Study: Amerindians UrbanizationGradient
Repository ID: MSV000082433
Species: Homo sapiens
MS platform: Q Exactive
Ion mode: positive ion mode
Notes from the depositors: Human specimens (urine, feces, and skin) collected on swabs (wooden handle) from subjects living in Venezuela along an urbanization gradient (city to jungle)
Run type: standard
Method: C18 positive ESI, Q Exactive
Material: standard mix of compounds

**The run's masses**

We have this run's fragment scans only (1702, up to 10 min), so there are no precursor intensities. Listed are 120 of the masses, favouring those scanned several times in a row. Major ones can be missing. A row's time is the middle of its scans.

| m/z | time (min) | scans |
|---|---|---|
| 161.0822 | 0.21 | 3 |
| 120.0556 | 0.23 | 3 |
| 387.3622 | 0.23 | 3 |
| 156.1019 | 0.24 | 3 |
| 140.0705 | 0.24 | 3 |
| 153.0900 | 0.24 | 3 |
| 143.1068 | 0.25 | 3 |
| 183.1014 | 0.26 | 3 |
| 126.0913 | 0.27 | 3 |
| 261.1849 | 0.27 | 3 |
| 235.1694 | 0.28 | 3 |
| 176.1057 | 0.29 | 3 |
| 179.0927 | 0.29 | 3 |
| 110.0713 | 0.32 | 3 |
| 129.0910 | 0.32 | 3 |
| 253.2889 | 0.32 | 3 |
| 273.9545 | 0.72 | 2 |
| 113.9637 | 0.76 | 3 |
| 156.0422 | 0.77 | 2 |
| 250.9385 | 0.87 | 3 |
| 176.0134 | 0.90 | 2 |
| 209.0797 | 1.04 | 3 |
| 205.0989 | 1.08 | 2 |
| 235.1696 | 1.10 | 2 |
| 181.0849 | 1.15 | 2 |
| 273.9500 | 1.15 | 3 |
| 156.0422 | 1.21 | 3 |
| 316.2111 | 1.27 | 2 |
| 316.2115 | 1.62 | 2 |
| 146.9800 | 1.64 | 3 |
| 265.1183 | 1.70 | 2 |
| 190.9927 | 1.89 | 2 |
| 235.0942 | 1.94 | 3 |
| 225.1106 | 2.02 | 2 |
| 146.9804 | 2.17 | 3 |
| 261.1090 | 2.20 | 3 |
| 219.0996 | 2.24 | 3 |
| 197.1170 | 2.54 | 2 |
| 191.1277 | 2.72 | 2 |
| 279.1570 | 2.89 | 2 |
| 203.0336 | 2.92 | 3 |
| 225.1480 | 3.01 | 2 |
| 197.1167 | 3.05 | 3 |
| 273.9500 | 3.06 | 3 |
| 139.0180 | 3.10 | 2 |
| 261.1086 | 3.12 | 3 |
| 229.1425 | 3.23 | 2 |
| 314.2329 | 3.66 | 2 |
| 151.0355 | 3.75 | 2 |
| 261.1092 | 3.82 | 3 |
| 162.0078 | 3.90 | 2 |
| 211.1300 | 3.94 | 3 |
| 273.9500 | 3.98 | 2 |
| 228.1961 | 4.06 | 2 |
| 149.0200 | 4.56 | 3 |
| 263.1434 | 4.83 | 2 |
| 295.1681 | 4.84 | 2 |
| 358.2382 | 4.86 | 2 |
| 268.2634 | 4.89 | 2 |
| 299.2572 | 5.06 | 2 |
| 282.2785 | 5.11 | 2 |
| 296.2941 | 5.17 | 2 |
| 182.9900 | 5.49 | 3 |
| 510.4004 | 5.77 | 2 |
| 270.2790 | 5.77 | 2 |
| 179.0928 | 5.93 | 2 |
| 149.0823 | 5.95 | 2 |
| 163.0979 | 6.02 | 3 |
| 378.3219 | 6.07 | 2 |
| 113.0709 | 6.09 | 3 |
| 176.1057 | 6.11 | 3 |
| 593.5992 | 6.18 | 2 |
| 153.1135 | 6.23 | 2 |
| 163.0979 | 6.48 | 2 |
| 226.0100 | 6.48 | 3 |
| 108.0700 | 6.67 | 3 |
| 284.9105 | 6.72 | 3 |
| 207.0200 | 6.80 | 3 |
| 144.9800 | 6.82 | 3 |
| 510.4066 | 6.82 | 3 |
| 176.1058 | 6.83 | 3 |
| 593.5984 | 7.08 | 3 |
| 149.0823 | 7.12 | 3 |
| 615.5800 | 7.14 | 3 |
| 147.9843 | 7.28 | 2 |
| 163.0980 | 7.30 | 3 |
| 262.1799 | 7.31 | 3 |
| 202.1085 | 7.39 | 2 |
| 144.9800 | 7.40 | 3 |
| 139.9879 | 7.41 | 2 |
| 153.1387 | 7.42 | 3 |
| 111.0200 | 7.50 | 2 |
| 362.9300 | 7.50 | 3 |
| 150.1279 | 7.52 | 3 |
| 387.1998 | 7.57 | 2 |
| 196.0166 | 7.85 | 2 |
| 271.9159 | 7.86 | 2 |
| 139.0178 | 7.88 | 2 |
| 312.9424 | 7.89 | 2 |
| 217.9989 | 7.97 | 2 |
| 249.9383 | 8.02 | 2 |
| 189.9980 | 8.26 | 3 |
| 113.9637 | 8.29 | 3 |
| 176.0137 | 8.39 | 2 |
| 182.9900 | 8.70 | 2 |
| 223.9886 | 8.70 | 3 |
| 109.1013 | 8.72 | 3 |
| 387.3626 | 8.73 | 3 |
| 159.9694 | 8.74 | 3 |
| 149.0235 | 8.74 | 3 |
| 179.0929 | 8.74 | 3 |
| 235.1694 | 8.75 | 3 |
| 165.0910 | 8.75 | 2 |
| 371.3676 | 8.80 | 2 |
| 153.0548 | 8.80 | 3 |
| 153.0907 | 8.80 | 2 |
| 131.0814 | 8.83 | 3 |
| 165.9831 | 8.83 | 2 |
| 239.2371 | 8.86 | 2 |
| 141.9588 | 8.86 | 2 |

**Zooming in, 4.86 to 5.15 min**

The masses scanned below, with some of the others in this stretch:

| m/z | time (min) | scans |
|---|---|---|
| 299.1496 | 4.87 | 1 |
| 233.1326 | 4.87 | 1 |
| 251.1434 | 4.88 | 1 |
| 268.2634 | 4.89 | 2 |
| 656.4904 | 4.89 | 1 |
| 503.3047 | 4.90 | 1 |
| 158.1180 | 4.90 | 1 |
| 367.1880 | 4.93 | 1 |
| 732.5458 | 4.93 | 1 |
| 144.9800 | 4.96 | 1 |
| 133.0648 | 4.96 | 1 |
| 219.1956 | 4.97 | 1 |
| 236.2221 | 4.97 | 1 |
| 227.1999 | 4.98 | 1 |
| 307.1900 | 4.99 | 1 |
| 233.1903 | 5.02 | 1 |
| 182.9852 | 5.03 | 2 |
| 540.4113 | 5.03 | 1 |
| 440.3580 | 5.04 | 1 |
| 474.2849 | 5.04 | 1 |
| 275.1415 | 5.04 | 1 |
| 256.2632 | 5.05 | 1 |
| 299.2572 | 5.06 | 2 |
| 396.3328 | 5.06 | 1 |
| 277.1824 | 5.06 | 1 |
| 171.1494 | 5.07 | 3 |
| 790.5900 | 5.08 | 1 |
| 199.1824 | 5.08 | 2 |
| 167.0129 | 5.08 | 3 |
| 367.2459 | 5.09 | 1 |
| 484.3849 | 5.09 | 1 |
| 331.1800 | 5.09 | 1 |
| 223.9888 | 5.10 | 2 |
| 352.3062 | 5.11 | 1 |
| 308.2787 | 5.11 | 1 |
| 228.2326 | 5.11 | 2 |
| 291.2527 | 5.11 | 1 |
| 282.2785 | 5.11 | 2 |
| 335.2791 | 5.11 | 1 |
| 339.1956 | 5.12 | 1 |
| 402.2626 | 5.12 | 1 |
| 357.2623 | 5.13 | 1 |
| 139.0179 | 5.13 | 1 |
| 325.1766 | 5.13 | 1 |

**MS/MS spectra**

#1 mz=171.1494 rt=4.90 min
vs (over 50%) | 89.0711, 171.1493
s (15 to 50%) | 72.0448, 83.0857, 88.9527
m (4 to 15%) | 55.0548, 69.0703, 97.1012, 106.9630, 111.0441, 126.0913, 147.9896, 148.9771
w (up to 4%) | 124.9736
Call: [M+H]+ of C9H18N2O; best candidate, uncertain: 3-Cyclohexyl-1,1-dimethylurea, CN(C)C(=O)NC1CCCCC1. (p = 0.54).
Candidates for C9H18N2O [M+H]+, with the chance of each:
- 3-Cyclohexyl-1,1-dimethylurea, CN(C)C(=O)NC1CCCCC1 (0.54)
- something else (0.46)
Assigned peaks:
- 171.1493 precursor
- 126.0913 C7H12NO+
- 97.1012 C7H13+
- 89.0711 C3H9N2O+
- 83.0857 C6H11+
- 72.0448 C3H6NO+
- 69.0703 C5H9+
- 55.0548 C4H7+

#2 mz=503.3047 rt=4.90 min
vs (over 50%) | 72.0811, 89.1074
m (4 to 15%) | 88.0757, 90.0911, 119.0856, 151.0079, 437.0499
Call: Low-mass fragments fit 119.0856 C9H11+, 90.0911 C4H12NO+, 89.1074 C4H13N2+, 88.0757 C4H10NO+, 72.0811 C4H10N+.

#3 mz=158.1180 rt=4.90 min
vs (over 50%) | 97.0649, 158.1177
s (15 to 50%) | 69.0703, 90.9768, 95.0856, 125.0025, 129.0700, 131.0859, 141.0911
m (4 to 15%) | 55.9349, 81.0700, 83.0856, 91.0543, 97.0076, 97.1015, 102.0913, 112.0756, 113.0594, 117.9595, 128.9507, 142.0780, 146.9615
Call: C8H16NO2+; most likely C8H12O2 as [M+NH4]+. No structure assigned. (p = 0.84).
Assigned peaks:
- 158.1177 precursor
- 141.0911 C8H13O2+
- 113.0594 C6H9O2+
- 97.1015 C7H13+
- 97.0649 C6H9O+
- 95.0856 C7H11+
- 91.0543 C7H7+
- 83.0856 C6H11+
- 81.0700 C6H9+
- 69.0703 C5H9+

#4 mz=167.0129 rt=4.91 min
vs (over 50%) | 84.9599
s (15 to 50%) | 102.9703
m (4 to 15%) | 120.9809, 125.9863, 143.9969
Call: Likely inorganic or metal-containing ion. (p = 0.80)

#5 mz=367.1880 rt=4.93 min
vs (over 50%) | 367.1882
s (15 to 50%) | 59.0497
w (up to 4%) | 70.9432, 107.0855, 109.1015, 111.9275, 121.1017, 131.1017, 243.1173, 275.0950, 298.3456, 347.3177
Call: Best ion formula, uncertain: C21H28NaO4+. A better scan would help confirm this. (p = 0.73).
Candidates for C21H28O4 [M+Na]+, with the chance of each:
- 11-Nor-9-carboxy-.DELTA.9-THC, CCCCCc1cc(O)c2c(c1)OC(C)(C)C1CCC(C(=O)O)=CC21 (0.33)
- COc1ccc(C2=CC(OO)(C(C)(C)C)C(=O)C(C(C)(C)C)=C2)cc1 (0.03)
- something else (0.64)
Assigned peaks:
- 367.1882 precursor
- 243.1173 C19H15+
- 121.1017 C9H13+
- 109.1015 C8H13+
- 107.0855 C8H11+
- 59.0497 C3H7O+

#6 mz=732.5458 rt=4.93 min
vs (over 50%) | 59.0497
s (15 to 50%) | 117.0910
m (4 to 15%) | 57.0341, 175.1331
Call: [M+NH4]+ of C36H74O13: PPG (12), CC(O)COC(C)COC(C)COC(C)COC(C)COC(C)COC(C)COC(C)COC(C)COC(C)COC(C)COC(C)CO. (p = 0.95).
Candidates for C36H74O13 [M+NH4]+, with the chance of each:
- PPG (12), CC(O)COC(C)COC(C)COC(C)COC(C)COC(C)COC(C)COC(C)COC(C)COC(C)COC(C)COC(C)CO (0.95)
- something else (0.05)
Assigned peaks:
- 175.1331 C9H19O3+
- 117.0910 C6H13O2+
- 59.0497 C3H7O+
- 57.0341 C3H5O+

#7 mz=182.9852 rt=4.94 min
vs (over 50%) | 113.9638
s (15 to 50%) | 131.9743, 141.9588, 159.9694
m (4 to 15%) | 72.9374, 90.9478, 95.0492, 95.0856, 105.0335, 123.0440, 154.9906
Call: Likely inorganic or metal-containing ion. (p = 0.80)

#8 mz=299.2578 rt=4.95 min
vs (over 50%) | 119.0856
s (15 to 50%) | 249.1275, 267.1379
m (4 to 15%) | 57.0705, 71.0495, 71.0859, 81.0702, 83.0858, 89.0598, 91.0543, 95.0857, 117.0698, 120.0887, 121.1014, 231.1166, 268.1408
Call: Best ion formula, uncertain: C18H35O3+. (p = 0.79).
Assigned peaks:
- 121.1014 C9H13+
- 119.0856 C9H11+
- 117.0698 C9H9+
- 95.0857 C7H11+
- 91.0543 C7H7+
- 83.0858 C6H11+
- 81.0702 C6H9+
- 71.0859 C5H11+
- 71.0495 C4H7O+
- 57.0705 C4H9+

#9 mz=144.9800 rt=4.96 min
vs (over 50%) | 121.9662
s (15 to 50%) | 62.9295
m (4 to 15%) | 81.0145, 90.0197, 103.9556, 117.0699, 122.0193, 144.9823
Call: Likely inorganic or metal-containing ion. A better scan would help confirm this. (p = 0.76)

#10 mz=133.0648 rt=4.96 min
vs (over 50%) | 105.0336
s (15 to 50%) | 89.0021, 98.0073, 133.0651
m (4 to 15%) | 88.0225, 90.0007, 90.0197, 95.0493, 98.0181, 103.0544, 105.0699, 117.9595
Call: The ion is C9H9O+. (p = 1.00).
Assigned peaks:
- 133.0651 precursor
- 105.0699 C8H9+
- 105.0336 C7H5O+
- 103.0544 C8H7+
- 95.0493 C6H7O+

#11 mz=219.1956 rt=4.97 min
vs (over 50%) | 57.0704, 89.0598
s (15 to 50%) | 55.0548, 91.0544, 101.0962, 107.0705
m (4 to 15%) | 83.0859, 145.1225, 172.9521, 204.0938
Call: The ion is C12H27O3+. (p = 1.00).
Assigned peaks:
- 145.1225 C8H17O2+
- 107.0705 C4H11O3+
- 101.0962 C6H13O+
- 83.0859 C6H11+
- 57.0704 C4H9+
- 55.0548 C4H7+

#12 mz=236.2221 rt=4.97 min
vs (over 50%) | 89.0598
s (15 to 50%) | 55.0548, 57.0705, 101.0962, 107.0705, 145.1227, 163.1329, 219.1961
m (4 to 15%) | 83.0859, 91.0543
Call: [M+NH4]+ of C12H26O3, probably 1-[2-(2-butoxyethoxy)ethoxy]butane, CCCCOCCOCCOCCCC. (p = 0.75).
Candidates for C12H26O3 [M+NH4]+, with the chance of each:
- 1-[2-(2-butoxyethoxy)ethoxy]butane, CCCCOCCOCCOCCCC (0.75)
- something else (0.25)
Assigned peaks:
- 219.1961 C12H27O3+
- 163.1329 C8H19O3+
- 107.0705 C4H11O3+
- 101.0962 C6H13O+
- 83.0859 C6H11+
- 57.0705 C4H9+
- 55.0548 C4H7+

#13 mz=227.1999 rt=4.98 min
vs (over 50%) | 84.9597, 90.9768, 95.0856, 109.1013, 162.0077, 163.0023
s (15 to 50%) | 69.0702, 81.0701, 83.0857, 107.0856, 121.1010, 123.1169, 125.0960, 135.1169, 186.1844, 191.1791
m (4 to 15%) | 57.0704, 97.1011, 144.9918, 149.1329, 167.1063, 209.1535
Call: C14H27O2+; most likely C14H26O2 as [M+H]+. No structure assigned. Much of the strong signal is not assigned to this ion.

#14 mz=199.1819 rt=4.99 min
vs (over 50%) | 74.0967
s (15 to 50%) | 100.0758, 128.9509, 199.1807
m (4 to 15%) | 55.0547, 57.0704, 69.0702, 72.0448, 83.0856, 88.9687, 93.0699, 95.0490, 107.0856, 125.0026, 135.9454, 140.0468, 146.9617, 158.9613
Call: C11H23N2O+; most likely C11H22N2O as [M+H]+. No structure assigned. (p = 0.92). Class: Organic carbonic acids and derivatives.
Candidates for C11H22N2O [M+H]+, with the chance of each:
- 3-cyclohexyl-1,1-diethylurea, CCN(CC)C(=O)NC1CCCCC1 (0.17)
- something else (0.83)
Assigned peaks:
- 199.1807 precursor
- 107.0856 C8H11+
- 100.0758 C5H10NO+
- 95.0490 C6H7O+
- 93.0699 C7H9+
- 83.0856 C6H11+
- 74.0967 C4H12N+
- 72.0448 C3H6NO+
- 69.0702 C5H9+
- 57.0704 C4H9+
- 55.0547 C4H7+

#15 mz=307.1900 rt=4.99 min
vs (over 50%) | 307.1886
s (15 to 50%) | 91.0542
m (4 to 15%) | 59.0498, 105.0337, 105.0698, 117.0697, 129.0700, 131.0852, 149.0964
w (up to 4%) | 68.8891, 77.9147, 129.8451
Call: The ion is C18H27O4+. A better scan would help confirm this. (p = 0.93).
Assigned peaks:
- 307.1886 precursor
- 149.0964 C10H13O+
- 131.0852 C10H11+
- 129.0700 C10H9+
- 117.0697 C9H9+
- 105.0698 C8H9+
- 105.0337 C7H5O+
- 91.0542 C7H7+
- 59.0498 C3H7O+

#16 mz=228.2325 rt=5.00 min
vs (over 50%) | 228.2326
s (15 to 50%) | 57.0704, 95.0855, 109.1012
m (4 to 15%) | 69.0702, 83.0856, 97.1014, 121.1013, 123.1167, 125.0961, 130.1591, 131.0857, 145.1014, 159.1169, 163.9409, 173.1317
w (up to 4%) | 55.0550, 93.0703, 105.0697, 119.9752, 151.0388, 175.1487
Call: Best ion formula, uncertain: C14H30NO+. (p = 0.77).
Assigned peaks:
- 228.2326 precursor
- 125.0961 C8H13O+
- 123.1167 C9H15+
- 121.1013 C9H13+
- 109.1012 C8H13+
- 97.1014 C7H13+
- 95.0855 C7H11+
- 93.0703 C7H9+
- 83.0856 C6H11+
- 69.0702 C5H9+
- 57.0704 C4H9+
- 55.0550 C4H7+

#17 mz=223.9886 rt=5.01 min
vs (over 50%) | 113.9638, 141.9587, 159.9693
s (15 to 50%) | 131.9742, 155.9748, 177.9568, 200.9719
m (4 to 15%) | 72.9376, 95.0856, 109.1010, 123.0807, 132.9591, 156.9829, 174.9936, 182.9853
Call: Likely inorganic or metal-containing ion. (p = 0.80)

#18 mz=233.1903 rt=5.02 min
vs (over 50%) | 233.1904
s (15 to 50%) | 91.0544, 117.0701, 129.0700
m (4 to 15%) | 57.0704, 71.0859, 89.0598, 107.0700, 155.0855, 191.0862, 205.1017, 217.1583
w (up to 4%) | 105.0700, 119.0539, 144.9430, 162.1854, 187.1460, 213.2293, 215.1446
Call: [M+H]+ of C16H24O; best candidate, uncertain: p-Octylacetophenone, CCCCCCCCc1ccc(C(C)=O)cc1. (p = 0.52).
Candidates for C16H24O [M+H]+, with the chance of each:
- p-Octylacetophenone, CCCCCCCCc1ccc(C(C)=O)cc1 (0.52)
- something else (0.48)
Assigned peaks:
- 233.1904 precursor
- 217.1583 C15H21O+
- 117.0701 C9H9+
- 105.0700 C8H9+
- 91.0544 C7H7+
- 71.0859 C5H11+
- 57.0704 C4H9+

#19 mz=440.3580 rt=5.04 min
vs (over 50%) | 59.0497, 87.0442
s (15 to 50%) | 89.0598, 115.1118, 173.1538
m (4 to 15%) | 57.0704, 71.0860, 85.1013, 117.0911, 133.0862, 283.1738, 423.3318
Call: C22H50NO7+; most likely C22H46O7 as [M+NH4]+. No structure assigned. (p = 0.92).
Candidates for C22H46O7 [M+NH4]+, with the chance of each:
- CCCCCCCCCCOCCOCCOCCOCCOCCOCCO (0.38)
- CCCCCCCCC(C)OCCOCCOCCOCCOCCOCCO (in silico) (0.05)
- something else (0.57)
Assigned peaks:
- 423.3318 C22H47O7+
- 283.1738 C12H27O7+
- 173.1538 C10H21O2+
- 133.0862 C6H13O3+
- 117.0911 C6H13O2+
- 115.1118 C7H15O+
- 89.0598 C4H9O2+
- 87.0442 C4H7O2+
- 85.1013 C6H13+
- 71.0860 C5H11+
- 59.0497 C3H7O+
- 57.0704 C4H9+

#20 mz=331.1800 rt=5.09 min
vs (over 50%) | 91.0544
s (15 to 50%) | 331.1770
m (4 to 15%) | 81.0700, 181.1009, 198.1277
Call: C22H23N2O+; most likely C22H22N2O as [M+H]+. No structure assigned. (p = 0.94).
Assigned peaks:
- 331.1770 precursor
- 198.1277 C14H16N+
- 181.1009 C14H13+
- 91.0544 C7H7+
- 81.0700 C6H9+

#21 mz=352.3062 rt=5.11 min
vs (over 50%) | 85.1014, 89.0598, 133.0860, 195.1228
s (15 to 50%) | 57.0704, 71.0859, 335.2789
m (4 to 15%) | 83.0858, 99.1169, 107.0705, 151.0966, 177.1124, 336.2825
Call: C18H42NO5+; most likely C18H38O5 as [M+NH4]+. No structure assigned. (p = 0.96). Class: Organooxygen compounds.
Candidates for C18H38O5 [M+NH4]+, with the chance of each:
- 2-[2-[2-(2-decoxyethoxy)ethoxy]ethoxy]ethanol, CCCCCCCCCCOCCOCCOCCOCCO (0.37)
- 2-[2-[2-[2-(8-methylnonoxy)ethoxy]ethoxy]ethoxy]ethanol, CC(C)CCCCCCCOCCOCCOCCOCCO (0.05)
- something else (0.58)
Assigned peaks:
- 335.2789 C18H39O5+
- 195.1228 C8H19O5+
- 151.0966 C6H15O4+
- 107.0705 C4H11O3+
- 99.1169 C7H15+
- 85.1014 C6H13+
- 83.0858 C6H11+
- 71.0859 C5H11+
- 57.0704 C4H9+

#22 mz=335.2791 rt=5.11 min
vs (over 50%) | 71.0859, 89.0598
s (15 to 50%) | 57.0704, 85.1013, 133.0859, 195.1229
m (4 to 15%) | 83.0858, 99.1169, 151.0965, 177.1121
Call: Comes out with scan 21, and the two masses fit one molecule, C18H38O5, as [M+NH4]+ there and [M+H]+ here. Tentatively 2-[2-[2-(2-decoxyethoxy)ethoxy]ethoxy]ethanol, CCCCCCCCCCOCCOCCOCCOCCO or a related isomer (C18H38O5, [M+H]+). (p = 0.69).
Assigned peaks:
- 195.1229 C8H19O5+
- 151.0965 C6H15O4+
- 99.1169 C7H15+
- 85.1013 C6H13+
- 83.0858 C6H11+
- 71.0859 C5H11+
- 57.0704 C4H9+

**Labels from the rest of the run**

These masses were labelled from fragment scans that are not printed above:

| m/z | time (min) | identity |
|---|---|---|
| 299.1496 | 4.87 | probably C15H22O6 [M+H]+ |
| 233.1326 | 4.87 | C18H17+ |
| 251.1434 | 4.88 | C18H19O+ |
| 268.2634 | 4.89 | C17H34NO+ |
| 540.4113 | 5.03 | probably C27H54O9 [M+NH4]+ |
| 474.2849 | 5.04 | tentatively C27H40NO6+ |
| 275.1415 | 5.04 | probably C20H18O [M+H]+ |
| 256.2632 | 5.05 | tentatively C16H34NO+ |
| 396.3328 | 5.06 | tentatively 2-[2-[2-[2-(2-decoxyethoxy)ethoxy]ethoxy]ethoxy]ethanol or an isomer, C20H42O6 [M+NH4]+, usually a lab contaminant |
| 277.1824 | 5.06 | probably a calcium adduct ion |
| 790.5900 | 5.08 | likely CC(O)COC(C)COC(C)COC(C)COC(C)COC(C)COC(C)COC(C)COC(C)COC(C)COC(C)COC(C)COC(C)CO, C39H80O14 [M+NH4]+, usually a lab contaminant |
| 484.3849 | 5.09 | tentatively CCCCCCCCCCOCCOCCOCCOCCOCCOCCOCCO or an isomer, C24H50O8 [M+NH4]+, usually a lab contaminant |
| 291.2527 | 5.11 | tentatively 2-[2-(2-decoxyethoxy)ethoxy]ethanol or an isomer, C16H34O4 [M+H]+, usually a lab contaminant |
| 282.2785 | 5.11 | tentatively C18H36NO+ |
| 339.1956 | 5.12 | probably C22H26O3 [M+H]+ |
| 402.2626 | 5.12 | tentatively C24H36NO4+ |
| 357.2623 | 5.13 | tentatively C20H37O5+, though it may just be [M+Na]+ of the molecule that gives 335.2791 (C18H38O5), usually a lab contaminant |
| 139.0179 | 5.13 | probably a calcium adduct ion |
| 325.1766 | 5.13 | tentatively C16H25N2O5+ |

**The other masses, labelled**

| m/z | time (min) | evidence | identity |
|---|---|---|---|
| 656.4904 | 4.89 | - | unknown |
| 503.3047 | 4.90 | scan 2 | unknown |
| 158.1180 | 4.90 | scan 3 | probably C8H12O2 [M+NH4]+ |
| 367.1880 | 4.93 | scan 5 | tentatively C21H28NaO4+ |
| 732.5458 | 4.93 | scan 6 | PPG (12), C36H74O13 [M+NH4]+, usually a lab contaminant |
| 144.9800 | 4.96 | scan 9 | probably an inorganic or metal-containing ion |
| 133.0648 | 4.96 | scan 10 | C9H9O+ |
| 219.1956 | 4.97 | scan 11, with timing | probably [M+H]+ of the molecule that gives 236.2221 (likely 1-[2-(2-butoxyethoxy)ethoxy]butane), usually a lab contaminant |
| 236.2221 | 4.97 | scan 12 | likely 1-[2-(2-butoxyethoxy)ethoxy]butane, C12H26O3 [M+NH4]+, usually a lab contaminant |
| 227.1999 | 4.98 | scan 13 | probably C14H26O2 [M+H]+ (the spectrum may be mixed) |
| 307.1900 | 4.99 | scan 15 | probably C18H27O4+ |
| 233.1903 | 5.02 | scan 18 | tentatively p-Octylacetophenone, C16H24O [M+H]+ |
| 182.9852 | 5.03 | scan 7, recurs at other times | probably an inorganic or metal-containing ion (perhaps background, or a peak's tail) |
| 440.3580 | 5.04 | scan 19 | probably C22H46O7 [M+NH4]+, in a PEG-type series, so probably a contaminant |
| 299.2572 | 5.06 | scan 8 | tentatively C18H35O3+ |
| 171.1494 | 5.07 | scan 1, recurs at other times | tentatively 3-Cyclohexyl-1,1-dimethylurea, C9H18N2O [M+H]+ (perhaps background, or a peak's tail) |
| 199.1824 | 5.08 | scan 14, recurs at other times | probably C11H22N2O [M+H]+ (perhaps background, or a peak's tail) |
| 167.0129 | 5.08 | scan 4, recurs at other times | probably an inorganic or metal-containing ion (perhaps background, or a peak's tail) |
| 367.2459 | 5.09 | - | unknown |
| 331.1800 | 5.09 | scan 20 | probably C22H22N2O [M+H]+ |
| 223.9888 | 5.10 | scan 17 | probably an inorganic or metal-containing ion |
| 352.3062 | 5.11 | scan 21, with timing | probably [M+NH4]+ of the molecule that gives 335.2791 (C18H38O5), usually a lab contaminant |
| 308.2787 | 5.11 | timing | probably [M+NH4]+ of the molecule that gives 291.2527 (tentatively 2-[2-(2-decoxyethoxy)ethoxy]ethanol or an isomer), usually a lab contaminant |
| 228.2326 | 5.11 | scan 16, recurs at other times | tentatively C14H30NO+ (perhaps background, or a peak's tail) |
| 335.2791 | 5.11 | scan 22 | tentatively 2-[2-[2-(2-decoxyethoxy)ethoxy]ethoxy]ethanol or an isomer, C18H38O5 [M+H]+, usually a lab contaminant |

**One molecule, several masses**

- At 4.97 min, 2 masses probably come from one molecule, likely 1-[2-(2-butoxyethoxy)ethoxy]butane (C12H26O3), usually a lab contaminant: 236.2221 [M+NH4]+ and 219.1956 [M+H]+.
- At 5.11 min, 2 masses probably come from one molecule, tentatively 2-[2-(2-decoxyethoxy)ethoxy]ethanol or an isomer (C16H34O4), usually a lab contaminant: 291.2527 [M+H]+ and 308.2787 [M+NH4]+.
- At 5.11 min, 2 masses probably come from one molecule, tentatively 2-[2-[2-(2-decoxyethoxy)ethoxy]ethoxy]ethanol or an isomer (C18H38O5), usually a lab contaminant: 335.2791 [M+H]+ and 352.3062 [M+NH4]+.